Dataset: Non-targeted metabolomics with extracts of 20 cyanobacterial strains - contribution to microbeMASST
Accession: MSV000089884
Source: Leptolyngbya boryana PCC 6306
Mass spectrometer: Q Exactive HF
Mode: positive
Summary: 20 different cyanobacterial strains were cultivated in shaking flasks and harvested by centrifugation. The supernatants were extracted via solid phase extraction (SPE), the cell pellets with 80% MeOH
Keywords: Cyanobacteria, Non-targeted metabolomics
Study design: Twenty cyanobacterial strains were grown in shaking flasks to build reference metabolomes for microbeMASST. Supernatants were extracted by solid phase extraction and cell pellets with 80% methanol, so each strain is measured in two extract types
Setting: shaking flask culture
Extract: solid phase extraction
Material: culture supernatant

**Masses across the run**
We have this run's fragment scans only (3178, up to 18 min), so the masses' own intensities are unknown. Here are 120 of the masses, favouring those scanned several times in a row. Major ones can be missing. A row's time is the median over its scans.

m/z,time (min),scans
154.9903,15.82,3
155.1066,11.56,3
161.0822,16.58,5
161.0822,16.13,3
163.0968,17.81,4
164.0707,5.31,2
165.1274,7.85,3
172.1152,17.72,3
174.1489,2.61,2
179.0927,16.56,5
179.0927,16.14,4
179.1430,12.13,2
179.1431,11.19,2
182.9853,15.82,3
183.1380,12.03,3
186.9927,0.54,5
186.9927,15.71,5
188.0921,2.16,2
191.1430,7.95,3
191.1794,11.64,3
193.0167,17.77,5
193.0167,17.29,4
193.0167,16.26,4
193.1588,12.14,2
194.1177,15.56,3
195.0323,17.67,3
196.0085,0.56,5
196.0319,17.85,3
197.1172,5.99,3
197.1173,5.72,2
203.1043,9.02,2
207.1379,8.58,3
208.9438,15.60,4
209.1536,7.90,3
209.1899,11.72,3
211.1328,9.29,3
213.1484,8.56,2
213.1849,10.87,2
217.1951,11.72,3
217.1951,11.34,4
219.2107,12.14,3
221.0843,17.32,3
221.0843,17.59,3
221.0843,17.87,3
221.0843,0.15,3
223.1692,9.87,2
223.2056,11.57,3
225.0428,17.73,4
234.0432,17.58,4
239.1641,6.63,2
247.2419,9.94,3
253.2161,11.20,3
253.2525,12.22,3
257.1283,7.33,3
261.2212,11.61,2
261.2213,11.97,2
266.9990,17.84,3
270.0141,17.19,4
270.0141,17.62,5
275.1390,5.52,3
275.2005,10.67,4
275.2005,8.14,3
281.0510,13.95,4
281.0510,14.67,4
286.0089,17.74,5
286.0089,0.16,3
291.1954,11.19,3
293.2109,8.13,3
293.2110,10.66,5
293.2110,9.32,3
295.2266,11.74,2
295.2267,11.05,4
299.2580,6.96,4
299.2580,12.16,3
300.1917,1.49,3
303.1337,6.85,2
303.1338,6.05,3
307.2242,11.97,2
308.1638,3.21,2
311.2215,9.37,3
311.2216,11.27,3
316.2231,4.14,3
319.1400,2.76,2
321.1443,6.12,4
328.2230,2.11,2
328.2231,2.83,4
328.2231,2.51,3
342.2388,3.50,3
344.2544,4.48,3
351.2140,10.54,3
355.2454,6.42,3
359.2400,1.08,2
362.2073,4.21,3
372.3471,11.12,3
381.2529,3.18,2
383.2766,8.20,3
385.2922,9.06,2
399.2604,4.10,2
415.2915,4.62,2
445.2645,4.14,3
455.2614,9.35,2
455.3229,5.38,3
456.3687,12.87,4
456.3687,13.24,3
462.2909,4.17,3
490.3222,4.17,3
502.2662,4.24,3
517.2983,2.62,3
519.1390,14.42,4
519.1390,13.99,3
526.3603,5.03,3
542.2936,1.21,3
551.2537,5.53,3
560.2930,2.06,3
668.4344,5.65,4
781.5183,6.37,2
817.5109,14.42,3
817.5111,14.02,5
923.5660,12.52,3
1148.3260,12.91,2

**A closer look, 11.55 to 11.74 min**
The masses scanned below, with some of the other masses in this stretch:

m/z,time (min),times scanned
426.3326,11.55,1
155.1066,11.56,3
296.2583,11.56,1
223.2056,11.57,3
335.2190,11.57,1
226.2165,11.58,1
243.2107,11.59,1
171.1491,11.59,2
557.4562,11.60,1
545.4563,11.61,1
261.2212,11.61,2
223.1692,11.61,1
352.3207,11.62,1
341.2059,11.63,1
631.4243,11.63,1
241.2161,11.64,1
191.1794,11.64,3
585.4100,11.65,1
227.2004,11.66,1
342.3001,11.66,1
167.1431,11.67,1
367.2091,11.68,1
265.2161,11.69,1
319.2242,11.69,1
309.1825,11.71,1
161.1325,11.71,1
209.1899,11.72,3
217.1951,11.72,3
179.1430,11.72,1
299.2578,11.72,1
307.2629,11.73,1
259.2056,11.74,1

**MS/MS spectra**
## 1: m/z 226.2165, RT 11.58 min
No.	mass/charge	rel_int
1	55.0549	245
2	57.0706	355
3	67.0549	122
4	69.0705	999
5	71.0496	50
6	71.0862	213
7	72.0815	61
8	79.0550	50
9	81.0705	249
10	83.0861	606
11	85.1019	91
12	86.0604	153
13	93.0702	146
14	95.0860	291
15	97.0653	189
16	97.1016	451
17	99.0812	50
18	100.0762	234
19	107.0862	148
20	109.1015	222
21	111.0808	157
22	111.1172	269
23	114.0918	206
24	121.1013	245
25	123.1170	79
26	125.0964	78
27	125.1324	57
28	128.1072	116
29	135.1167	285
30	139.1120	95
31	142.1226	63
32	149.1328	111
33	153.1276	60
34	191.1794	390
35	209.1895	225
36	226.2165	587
The ion is C14H28NO+. Estimated probability 1.00. Class: Fatty Acyls.
Peaks:
226.2165: precursor
191.1794: C14H23+ (loss of H2O + NH3)
153.1276: C10H17O+ (loss of C4H11N)
149.1328: C11H17+
142.1226: C8H16NO+ (loss of C6H12)
139.1120: C9H15O+ (loss of C5H13N)
128.1072: C7H14NO+ (loss of C7H14)
125.1324: C9H17+ (loss of C5H11NO)
125.0964: C8H13O+ (loss of C6H15N)
123.1170: C9H15+ (loss of C5H13NO)
121.1013: C9H13+
114.0918: C6H12NO+ (loss of C8H16)
111.1172: C8H15+ (loss of C6H13NO)
111.0808: C7H11O+ (loss of C7H17N)
109.1015: C8H13+ (loss of C6H15NO)
107.0862: C8H11+
100.0762: C5H10NO+ (loss of C9H18)
99.0812: C6H11O+ (loss of C8H17N)
97.1016: C7H13+ (loss of C7H15NO)
97.0653: C6H9O+ (loss of C8H19N)
95.0860: C7H11+ (loss of C7H17NO)
93.0702: C7H9+
86.0604: C4H8NO+ (loss of C10H20)
85.1019: C6H13+ (loss of C8H15NO)
83.0861: C6H11+ (loss of C8H17NO)
81.0705: C6H9+ (loss of C8H19NO)
79.0550: C6H7+
72.0815: C4H10N+ (loss of C10H18O)
71.0862: C5H11+ (loss of C9H17NO)
71.0496: C4H7O+ (loss of C10H21N)
69.0705: C5H9+ (loss of C9H19NO)
67.0549: C5H7+ (loss of C9H21NO)
57.0706: C4H9+ (loss of C10H19NO)
55.0549: C4H7+ (loss of C10H21NO)

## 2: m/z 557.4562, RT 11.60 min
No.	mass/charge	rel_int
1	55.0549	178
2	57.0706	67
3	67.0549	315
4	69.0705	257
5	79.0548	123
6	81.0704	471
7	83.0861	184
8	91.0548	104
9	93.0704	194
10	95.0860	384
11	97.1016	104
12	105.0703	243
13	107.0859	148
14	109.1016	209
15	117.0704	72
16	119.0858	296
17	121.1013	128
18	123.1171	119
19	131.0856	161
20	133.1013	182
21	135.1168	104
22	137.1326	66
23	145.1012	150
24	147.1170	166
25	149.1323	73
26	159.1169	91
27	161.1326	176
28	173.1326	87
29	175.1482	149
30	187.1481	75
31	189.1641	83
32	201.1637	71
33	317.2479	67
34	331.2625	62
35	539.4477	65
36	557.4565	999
The ion is C36H61O4+. Estimated probability 1.00. Class: Fatty Acyls.
Peaks:
557.4565: precursor
539.4477: C36H59O3+ (loss of H2O)
317.2479: C21H33O2+
201.1637: C15H21+
189.1641: C14H21+
187.1481: C14H19+
175.1482: C13H19+
173.1326: C13H17+
161.1326: C12H17+
159.1169: C12H15+
149.1323: C11H17+
147.1170: C11H15+
145.1012: C11H13+
137.1326: C10H17+
135.1168: C10H15+
133.1013: C10H13+
131.0856: C10H11+
123.1171: C9H15+
121.1013: C9H13+
119.0858: C9H11+
117.0704: C9H9+
109.1016: C8H13+
107.0859: C8H11+
105.0703: C8H9+
97.1016: C7H13+
95.0860: C7H11+
93.0704: C7H9+
91.0548: C7H7+
83.0861: C6H11+
81.0704: C6H9+
79.0548: C6H7+
69.0705: C5H9+
67.0549: C5H7+
57.0706: C4H9+
55.0549: C4H7+

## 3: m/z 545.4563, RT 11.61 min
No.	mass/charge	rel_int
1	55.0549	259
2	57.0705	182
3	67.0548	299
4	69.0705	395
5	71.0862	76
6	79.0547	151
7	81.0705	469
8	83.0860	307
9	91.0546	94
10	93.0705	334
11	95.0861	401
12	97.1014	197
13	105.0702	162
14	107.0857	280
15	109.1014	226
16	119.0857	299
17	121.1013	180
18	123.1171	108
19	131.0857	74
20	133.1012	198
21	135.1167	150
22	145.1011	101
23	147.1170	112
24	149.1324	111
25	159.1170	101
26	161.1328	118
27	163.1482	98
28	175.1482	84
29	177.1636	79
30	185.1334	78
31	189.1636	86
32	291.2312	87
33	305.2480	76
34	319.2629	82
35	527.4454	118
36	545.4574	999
Tentative composition C35H61O4+. Estimated probability 0.70.
Peaks:
545.4574: precursor
305.2480: C20H33O2+
189.1636: C14H21+
185.1334: C14H17+
177.1636: C13H21+
175.1482: C13H19+
163.1482: C12H19+
161.1328: C12H17+
159.1170: C12H15+
149.1324: C11H17+
147.1170: C11H15+
145.1011: C11H13+
135.1167: C10H15+
133.1012: C10H13+
131.0857: C10H11+
123.1171: C9H15+
121.1013: C9H13+
119.0857: C9H11+
109.1014: C8H13+
107.0857: C8H11+
105.0702: C8H9+
97.1014: C7H13+
95.0861: C7H11+
93.0705: C7H9+
91.0546: C7H7+
83.0860: C6H11+
81.0705: C6H9+
79.0547: C6H7+
71.0862: C5H11+
69.0705: C5H9+
67.0548: C5H7+
57.0705: C4H9+
55.0549: C4H7+

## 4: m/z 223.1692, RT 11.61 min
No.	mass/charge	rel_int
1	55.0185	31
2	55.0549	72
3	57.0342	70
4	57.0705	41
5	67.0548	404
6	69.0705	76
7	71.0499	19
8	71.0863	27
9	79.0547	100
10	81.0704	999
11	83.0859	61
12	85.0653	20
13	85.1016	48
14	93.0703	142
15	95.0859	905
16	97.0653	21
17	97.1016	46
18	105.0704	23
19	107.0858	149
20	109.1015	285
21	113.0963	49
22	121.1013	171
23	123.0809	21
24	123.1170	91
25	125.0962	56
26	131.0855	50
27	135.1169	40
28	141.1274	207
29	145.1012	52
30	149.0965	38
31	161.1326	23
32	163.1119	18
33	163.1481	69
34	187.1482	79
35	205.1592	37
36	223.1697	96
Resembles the [M+H-H2O]+ spectrum of FA 20:2;O (m/z 307.2632); the precursor differs by -C6H12. That gives C14H23O2+. The link is tentative.
Peaks:
223.1697: precursor
205.1592: C14H21O+ (loss of H2O)
187.1482: C14H19+ (loss of 2 H2O)
163.1481: C12H19+ (loss of C2H4O2)
161.1326: C12H17+ (loss of C2H6O2)
149.0965: C10H13O+ (loss of C4H10O)
145.1012: C11H13+
135.1169: C10H15+ (loss of C4H8O2)
123.1170: C9H15+ (loss of C5H8O2)
123.0809: C8H11O+ (loss of C6H12O)
121.1013: C9H13+ (loss of C5H10O2)
113.0963: C7H13O+ (loss of C7H10O)
109.1015: C8H13+ (loss of C6H10O2)
107.0858: C8H11+ (loss of C6H12O2)
105.0704: C8H9+ (loss of C6H14O2)
97.1016: C7H13+ (loss of C7H10O2)
97.0653: C6H9O+ (loss of C8H14O)
95.0859: C7H11+ (loss of C7H12O2)
93.0703: C7H9+ (loss of C7H14O2)
85.1016: C6H13+ (loss of C8H10O2)
85.0653: C5H9O+ (loss of C9H14O)
83.0859: C6H11+ (loss of C8H12O2)
81.0704: C6H9+ (loss of C8H14O2)
79.0547: C6H7+ (loss of C8H16O2)
71.0863: C5H11+ (loss of C9H12O2)
69.0705: C5H9+ (loss of C9H14O2)
67.0548: C5H7+ (loss of C9H16O2)
57.0705: C4H9+ (loss of C10H14O2)
55.0549: C4H7+ (loss of C10H16O2)

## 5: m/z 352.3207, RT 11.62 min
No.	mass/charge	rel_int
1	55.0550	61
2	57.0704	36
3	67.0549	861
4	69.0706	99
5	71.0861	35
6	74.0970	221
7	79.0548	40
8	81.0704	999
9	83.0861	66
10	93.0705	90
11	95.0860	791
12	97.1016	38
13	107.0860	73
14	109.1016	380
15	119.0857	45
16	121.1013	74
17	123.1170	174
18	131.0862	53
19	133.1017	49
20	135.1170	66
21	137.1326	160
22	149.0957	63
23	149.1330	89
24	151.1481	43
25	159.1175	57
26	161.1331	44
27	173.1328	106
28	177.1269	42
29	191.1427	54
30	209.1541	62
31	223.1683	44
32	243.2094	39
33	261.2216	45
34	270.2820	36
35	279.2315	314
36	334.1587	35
The ion is C22H42NO2+. Estimated probability 1.00. Class: Fatty Acyls.
Peaks:
209.1541: C13H21O2+ (loss of C9H21N)
191.1427: C13H19O+
177.1269: C12H17O+
173.1328: C13H17+
161.1331: C12H17+
159.1175: C12H15+
151.1481: C11H19+
149.1330: C11H17+
149.0957: C10H13O+
137.1326: C10H17+
135.1170: C10H15+
133.1017: C10H13+
131.0862: C10H11+
123.1170: C9H15+
121.1013: C9H13+
119.0857: C9H11+
109.1016: C8H13+
107.0860: C8H11+
95.0860: C7H11+
93.0705: C7H9+
83.0861: C6H11+
81.0704: C6H9+
79.0548: C6H7+
69.0706: C5H9+
67.0549: C5H7+
55.0550: C4H7+

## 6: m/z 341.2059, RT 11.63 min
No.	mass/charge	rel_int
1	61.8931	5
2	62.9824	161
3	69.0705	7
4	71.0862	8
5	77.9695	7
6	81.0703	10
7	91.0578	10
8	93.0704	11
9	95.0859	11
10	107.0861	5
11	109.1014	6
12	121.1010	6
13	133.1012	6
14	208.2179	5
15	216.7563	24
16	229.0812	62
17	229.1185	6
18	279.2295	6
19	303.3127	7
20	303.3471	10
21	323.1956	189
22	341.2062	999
Mass differences fit H2O to 323.1956. Fragments with one fitting formula: 95.0859 C7H11+, 93.0704 C7H9+, 81.0703 C6H9+.

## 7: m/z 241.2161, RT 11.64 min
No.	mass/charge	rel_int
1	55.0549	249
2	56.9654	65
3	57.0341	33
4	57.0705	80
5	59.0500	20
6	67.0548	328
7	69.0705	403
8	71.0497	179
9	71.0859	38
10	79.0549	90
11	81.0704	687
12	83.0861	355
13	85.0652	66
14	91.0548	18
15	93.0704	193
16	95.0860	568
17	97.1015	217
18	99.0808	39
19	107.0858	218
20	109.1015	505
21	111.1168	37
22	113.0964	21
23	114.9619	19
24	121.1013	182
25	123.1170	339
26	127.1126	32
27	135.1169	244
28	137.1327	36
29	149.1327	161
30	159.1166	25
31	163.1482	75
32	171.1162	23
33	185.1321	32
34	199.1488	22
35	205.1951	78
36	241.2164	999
The ion is C15H29O2+. Estimated probability 0.99.
Peaks:
241.2164: precursor
205.1951: C15H25+ (loss of 2 H2O)
163.1482: C12H19+
137.1327: C10H17+ (loss of C5H12O2)
127.1126: C8H15O+ (loss of C7H14O)
123.1170: C9H15+ (loss of C6H14O2)
121.1013: C9H13+
111.1168: C8H15+ (loss of C7H14O2)
109.1015: C8H13+ (loss of C7H16O2)
107.0858: C8H11+
99.0808: C6H11O+ (loss of C9H18O)
97.1015: C7H13+ (loss of C8H16O2)
95.0860: C7H11+ (loss of C8H18O2)
93.0704: C7H9+
85.0652: C5H9O+ (loss of C10H20O)
83.0861: C6H11+ (loss of C9H18O2)
81.0704: C6H9+ (loss of C9H20O2)
79.0549: C6H7+
71.0859: C5H11+ (loss of C10H18O2)
71.0497: C4H7O+ (loss of C11H22O)
69.0705: C5H9+ (loss of C10H20O2)
67.0548: C5H7+ (loss of C10H22O2)
57.0705: C4H9+ (loss of C11H20O2)
57.0341: C3H5O+ (loss of C12H24O)
55.0549: C4H7+ (loss of C11H22O2)

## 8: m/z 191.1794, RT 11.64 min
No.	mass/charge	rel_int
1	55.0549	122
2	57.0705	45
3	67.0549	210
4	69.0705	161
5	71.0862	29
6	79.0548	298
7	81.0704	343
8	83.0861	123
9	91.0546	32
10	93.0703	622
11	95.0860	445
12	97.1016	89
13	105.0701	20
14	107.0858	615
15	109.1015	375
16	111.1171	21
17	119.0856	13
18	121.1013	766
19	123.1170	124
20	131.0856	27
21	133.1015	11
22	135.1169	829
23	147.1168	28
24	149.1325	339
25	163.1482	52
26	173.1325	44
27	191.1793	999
The ion is C14H23+. Estimated probability 1.00.
Peaks:
191.1793: precursor
163.1482: C12H19+ (loss of C2H4)
149.1325: C11H17+ (loss of C3H6)
135.1169: C10H15+ (loss of C4H8)
123.1170: C9H15+ (loss of C5H8)
121.1013: C9H13+ (loss of C5H10)
109.1015: C8H13+ (loss of C6H10)
107.0858: C8H11+ (loss of C6H12)
97.1016: C7H13+ (loss of C7H10)
95.0860: C7H11+ (loss of C7H12)
93.0703: C7H9+ (loss of C7H14)
83.0861: C6H11+ (loss of C8H12)
81.0704: C6H9+ (loss of C8H14)
79.0548: C6H7+ (loss of C8H16)
69.0705: C5H9+ (loss of C9H14)
67.0549: C5H7+ (loss of C9H16)
57.0705: C4H9+ (loss of C10H14)
55.0549: C4H7+ (loss of C10H16)

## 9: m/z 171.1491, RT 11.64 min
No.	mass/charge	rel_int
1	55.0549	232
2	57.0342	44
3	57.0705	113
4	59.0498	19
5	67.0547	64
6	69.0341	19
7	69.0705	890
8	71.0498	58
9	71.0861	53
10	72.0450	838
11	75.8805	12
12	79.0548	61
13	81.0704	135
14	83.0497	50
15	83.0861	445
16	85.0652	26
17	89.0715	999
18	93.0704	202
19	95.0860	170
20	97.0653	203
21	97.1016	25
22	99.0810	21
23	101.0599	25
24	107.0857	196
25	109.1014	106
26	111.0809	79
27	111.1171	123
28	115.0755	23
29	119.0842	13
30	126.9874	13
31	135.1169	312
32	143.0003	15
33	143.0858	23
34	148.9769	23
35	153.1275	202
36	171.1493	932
Tentatively 3-Cyclohexyl-1,1-dimethylurea, CN(C)C(=O)NC1CCCCC1 or a related isomer (C9H18N2O, [M+H]+). Estimated probability 0.54.
Chance of each structure for C9H18N2O [M+H]+:
3-Cyclohexyl-1,1-dimethylurea, CN(C)C(=O)NC1CCCCC1: 0.29
not listed: 0.71
Peaks:
171.1493: precursor
111.1171: C8H15+ (loss of CH4N2O)
111.0809: C7H11O+ (loss of C2H8N2)
109.1014: C8H13+ (loss of CH6N2O)
107.0857: C8H11+
97.0653: C6H9O+ (loss of C3H10N2)
95.0860: C7H11+ (loss of C2H8N2O)
93.0704: C7H9+
89.0715: C3H9N2O+ (loss of C6H10)
83.0861: C6H11+ (loss of C3H8N2O)
83.0497: C5H7O+ (loss of C4H12N2)
81.0704: C6H9+ (loss of C3H10N2O)
79.0548: C6H7+
72.0450: C3H6NO+ (loss of C6H13N)
71.0861: C5H11+ (loss of C4H8N2O)
71.0498: C4H7O+ (loss of C5H12N2)
69.0705: C5H9+ (loss of C4H10N2O)
67.0547: C5H7+ (loss of C4H12N2O)
57.0705: C4H9+ (loss of C5H10N2O)
57.0342: C3H5O+ (loss of C6H14N2)
55.0549: C4H7+ (loss of C5H12N2O)

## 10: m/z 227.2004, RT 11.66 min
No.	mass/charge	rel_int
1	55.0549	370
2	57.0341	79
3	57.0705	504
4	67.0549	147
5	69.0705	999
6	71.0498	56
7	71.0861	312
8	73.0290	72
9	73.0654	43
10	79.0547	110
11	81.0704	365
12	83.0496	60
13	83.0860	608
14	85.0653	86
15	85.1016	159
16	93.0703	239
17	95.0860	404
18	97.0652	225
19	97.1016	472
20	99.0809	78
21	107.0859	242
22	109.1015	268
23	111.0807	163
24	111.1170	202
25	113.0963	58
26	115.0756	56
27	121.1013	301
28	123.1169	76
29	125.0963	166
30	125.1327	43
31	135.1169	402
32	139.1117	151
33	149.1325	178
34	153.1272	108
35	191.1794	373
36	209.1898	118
The ion is C14H27O2+. Estimated probability 1.00.
Peaks:
209.1898: C14H25O+ (loss of H2O)
191.1794: C14H23+ (loss of 2 H2O)
153.1272: C10H17O+ (loss of C4H10O)
149.1325: C11H17+
139.1117: C9H15O+ (loss of C5H12O)
125.1327: C9H17+ (loss of C5H10O2)
125.0963: C8H13O+ (loss of C6H14O)
123.1169: C9H15+ (loss of C5H12O2)
121.1013: C9H13+
115.0756: C6H11O2+ (loss of C8H16)
113.0963: C7H13O+ (loss of C7H14O)
111.1170: C8H15+ (loss of C6H12O2)
111.0807: C7H11O+ (loss of C7H16O)
109.1015: C8H13+ (loss of C6H14O2)
107.0859: C8H11+
99.0809: C6H11O+ (loss of C8H16O)
97.1016: C7H13+ (loss of C7H14O2)
97.0652: C6H9O+ (loss of C8H18O)
95.0860: C7H11+ (loss of C7H16O2)
93.0703: C7H9+
85.1016: C6H13+ (loss of C8H14O2)
85.0653: C5H9O+ (loss of C9H18O)
83.0860: C6H11+ (loss of C8H16O2)
83.0496: C5H7O+ (loss of C9H20O)
81.0704: C6H9+ (loss of C8H18O2)
79.0547: C6H7+
73.0654: C4H9O+ (loss of C10H18O)
73.0290: C3H5O2+ (loss of C11H22)
71.0861: C5H11+ (loss of C9H16O2)
71.0498: C4H7O+ (loss of C10H20O)
69.0705: C5H9+ (loss of C9H18O2)
67.0549: C5H7+ (loss of C9H20O2)
57.0705: C4H9+ (loss of C10H18O2)
57.0341: C3H5O+ (loss of C11H22O)
55.0549: C4H7+ (loss of C10H20O2)

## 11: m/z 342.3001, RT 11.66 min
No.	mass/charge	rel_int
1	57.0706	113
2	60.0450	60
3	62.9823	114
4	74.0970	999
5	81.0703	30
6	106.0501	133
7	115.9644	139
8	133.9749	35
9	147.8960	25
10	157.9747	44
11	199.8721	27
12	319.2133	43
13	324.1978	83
The ion is C20H40NO3+. Estimated probability 0.99.
Peaks:
106.0501: C3H8NO3+
74.0970: C4H12N+
60.0450: C2H6NO+
57.0706: C4H9+

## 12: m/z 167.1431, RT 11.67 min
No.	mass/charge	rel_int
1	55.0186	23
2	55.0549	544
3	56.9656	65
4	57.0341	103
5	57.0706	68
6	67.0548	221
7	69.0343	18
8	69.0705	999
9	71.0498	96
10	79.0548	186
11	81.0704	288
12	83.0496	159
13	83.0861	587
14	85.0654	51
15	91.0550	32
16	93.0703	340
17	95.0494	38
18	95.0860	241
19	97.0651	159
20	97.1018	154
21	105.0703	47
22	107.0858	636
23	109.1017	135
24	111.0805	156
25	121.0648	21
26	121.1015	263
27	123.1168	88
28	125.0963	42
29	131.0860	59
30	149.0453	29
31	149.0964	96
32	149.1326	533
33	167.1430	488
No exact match. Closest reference: 12-Hydroxy lauric acid, O=C(O)CCCCCCCCCCCO ([M+H-2H2O]+ 181.1587), shifted by -14.0157 (-CH2). That gives C11H19O+. The link is tentative.
Peaks:
167.1430: precursor
149.1326: C11H17+ (loss of H2O)
125.0963: C8H13O+ (loss of C3H6)
123.1168: C9H15+ (loss of C2H4O)
121.1015: C9H13+ (loss of C2H6O)
111.0805: C7H11O+ (loss of C4H8)
109.1017: C8H13+ (loss of C3H6O)
107.0858: C8H11+ (loss of C3H8O)
105.0703: C8H9+
97.1018: C7H13+ (loss of C4H6O)
97.0651: C6H9O+ (loss of C5H10)
95.0860: C7H11+ (loss of C4H8O)
93.0703: C7H9+ (loss of C4H10O)
91.0550: C7H7+
85.0654: C5H9O+ (loss of C6H10)
83.0861: C6H11+ (loss of C5H8O)
83.0496: C5H7O+ (loss of C6H12)
81.0704: C6H9+ (loss of C5H10O)
79.0548: C6H7+ (loss of C5H12O)
71.0498: C4H7O+ (loss of C7H12)
69.0705: C5H9+ (loss of C6H10O)
69.0343: C4H5O+ (loss of C7H14)
67.0548: C5H7+ (loss of C6H12O)
57.0706: C4H9+ (loss of C7H10O)
57.0341: C3H5O+ (loss of C8H14)
55.0549: C4H7+ (loss of C7H12O)
55.0186: C3H3O+ (loss of C8H16)

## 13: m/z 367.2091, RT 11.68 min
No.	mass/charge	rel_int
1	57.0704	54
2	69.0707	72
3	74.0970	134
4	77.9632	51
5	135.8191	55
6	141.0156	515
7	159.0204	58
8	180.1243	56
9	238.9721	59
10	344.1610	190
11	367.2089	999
Fragments with one fitting formula: 74.0970 C4H12N+, 57.0704 C4H9+.

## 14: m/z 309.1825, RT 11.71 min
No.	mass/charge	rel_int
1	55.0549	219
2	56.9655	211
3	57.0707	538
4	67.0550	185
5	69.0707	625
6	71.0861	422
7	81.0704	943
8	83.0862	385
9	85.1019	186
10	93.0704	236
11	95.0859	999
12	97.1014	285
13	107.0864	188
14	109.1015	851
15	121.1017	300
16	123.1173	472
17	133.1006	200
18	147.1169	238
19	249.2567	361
Candidate ion formulas, none certain: C14H30O5P+ 0.60; C19H26NaO2+ 0.10. Top candidate: [M+H]+ of C14H29O5P. Assuming C14H30O5P+: assigned product ions: 147.1169 C11H15+, 133.1006 C10H13+, 123.1173 C9H15+, 121.1017 C9H13+, 109.1015 C8H13+, 107.0864 C8H11+, 97.1014 C7H13+, 95.0859 C7H11+, 93.0704 C7H9+, 85.1019 C6H13+, 83.0862 C6H11+, 81.0704 C6H9+, 71.0861 C5H11+, 69.0707 C5H9+, 67.0550 C5H7+, 57.0707 C4H9+, 55.0549 C4H7+.

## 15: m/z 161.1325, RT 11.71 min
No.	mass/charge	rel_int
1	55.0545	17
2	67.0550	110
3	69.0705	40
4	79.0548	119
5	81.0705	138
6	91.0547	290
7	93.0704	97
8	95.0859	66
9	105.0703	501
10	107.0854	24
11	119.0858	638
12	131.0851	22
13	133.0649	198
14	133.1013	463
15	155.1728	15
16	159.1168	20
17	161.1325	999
The ion is C12H17+. Estimated probability 0.99.
Peaks:
161.1325: precursor
133.1013: C10H13+ (loss of C2H4)
119.0858: C9H11+ (loss of C3H6)
105.0703: C8H9+ (loss of C4H8)
95.0859: C7H11+ (loss of C5H6)
93.0704: C7H9+ (loss of C5H8)
91.0547: C7H7+ (loss of C5H10)
81.0705: C6H9+ (loss of C6H8)
79.0548: C6H7+ (loss of C6H10)
69.0705: C5H9+ (loss of C7H8)
67.0550: C5H7+ (loss of C7H10)

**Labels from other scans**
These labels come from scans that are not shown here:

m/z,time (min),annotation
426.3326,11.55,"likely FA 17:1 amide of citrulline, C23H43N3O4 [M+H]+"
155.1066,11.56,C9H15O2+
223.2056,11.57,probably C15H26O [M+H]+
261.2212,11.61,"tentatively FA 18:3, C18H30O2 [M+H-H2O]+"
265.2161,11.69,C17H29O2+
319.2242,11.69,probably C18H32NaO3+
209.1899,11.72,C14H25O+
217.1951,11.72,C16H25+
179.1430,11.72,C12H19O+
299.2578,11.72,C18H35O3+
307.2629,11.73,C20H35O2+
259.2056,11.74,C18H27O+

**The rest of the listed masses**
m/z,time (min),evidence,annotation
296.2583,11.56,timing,probably [M+NH4]+ of the molecule that gives 261.2212 (tentatively FA 18:3)
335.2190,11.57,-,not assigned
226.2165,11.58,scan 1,C14H28NO+
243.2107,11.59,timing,probably [M+H-2H2O]+ of the molecule that gives 261.2212 (tentatively FA 18:3)
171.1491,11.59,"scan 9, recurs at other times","tentatively 3-Cyclohexyl-1,1-dimethylurea or an isomer, C9H18N2O [M+H]+ (perhaps background, or a peak's tail)"
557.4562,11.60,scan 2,C36H61O4+
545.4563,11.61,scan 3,tentatively C35H61O4+
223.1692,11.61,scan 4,C14H23O2+
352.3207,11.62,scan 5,C22H42NO2+
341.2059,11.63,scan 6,not assigned
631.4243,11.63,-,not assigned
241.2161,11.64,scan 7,C15H29O2+
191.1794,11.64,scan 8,C14H23+
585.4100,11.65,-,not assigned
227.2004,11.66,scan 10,C14H27O2+
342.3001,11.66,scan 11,C20H40NO3+
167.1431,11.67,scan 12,C11H19O+
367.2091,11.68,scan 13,not assigned
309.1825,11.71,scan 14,not assigned
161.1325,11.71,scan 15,C12H17+

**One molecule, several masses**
- At 11.61 min, 3 masses probably come from one molecule, tentatively FA 18:3 (C18H30O2): 261.2212 [M+H-H2O]+, 296.2583 [M+NH4]+ and 243.2107 [M+H-2H2O]+.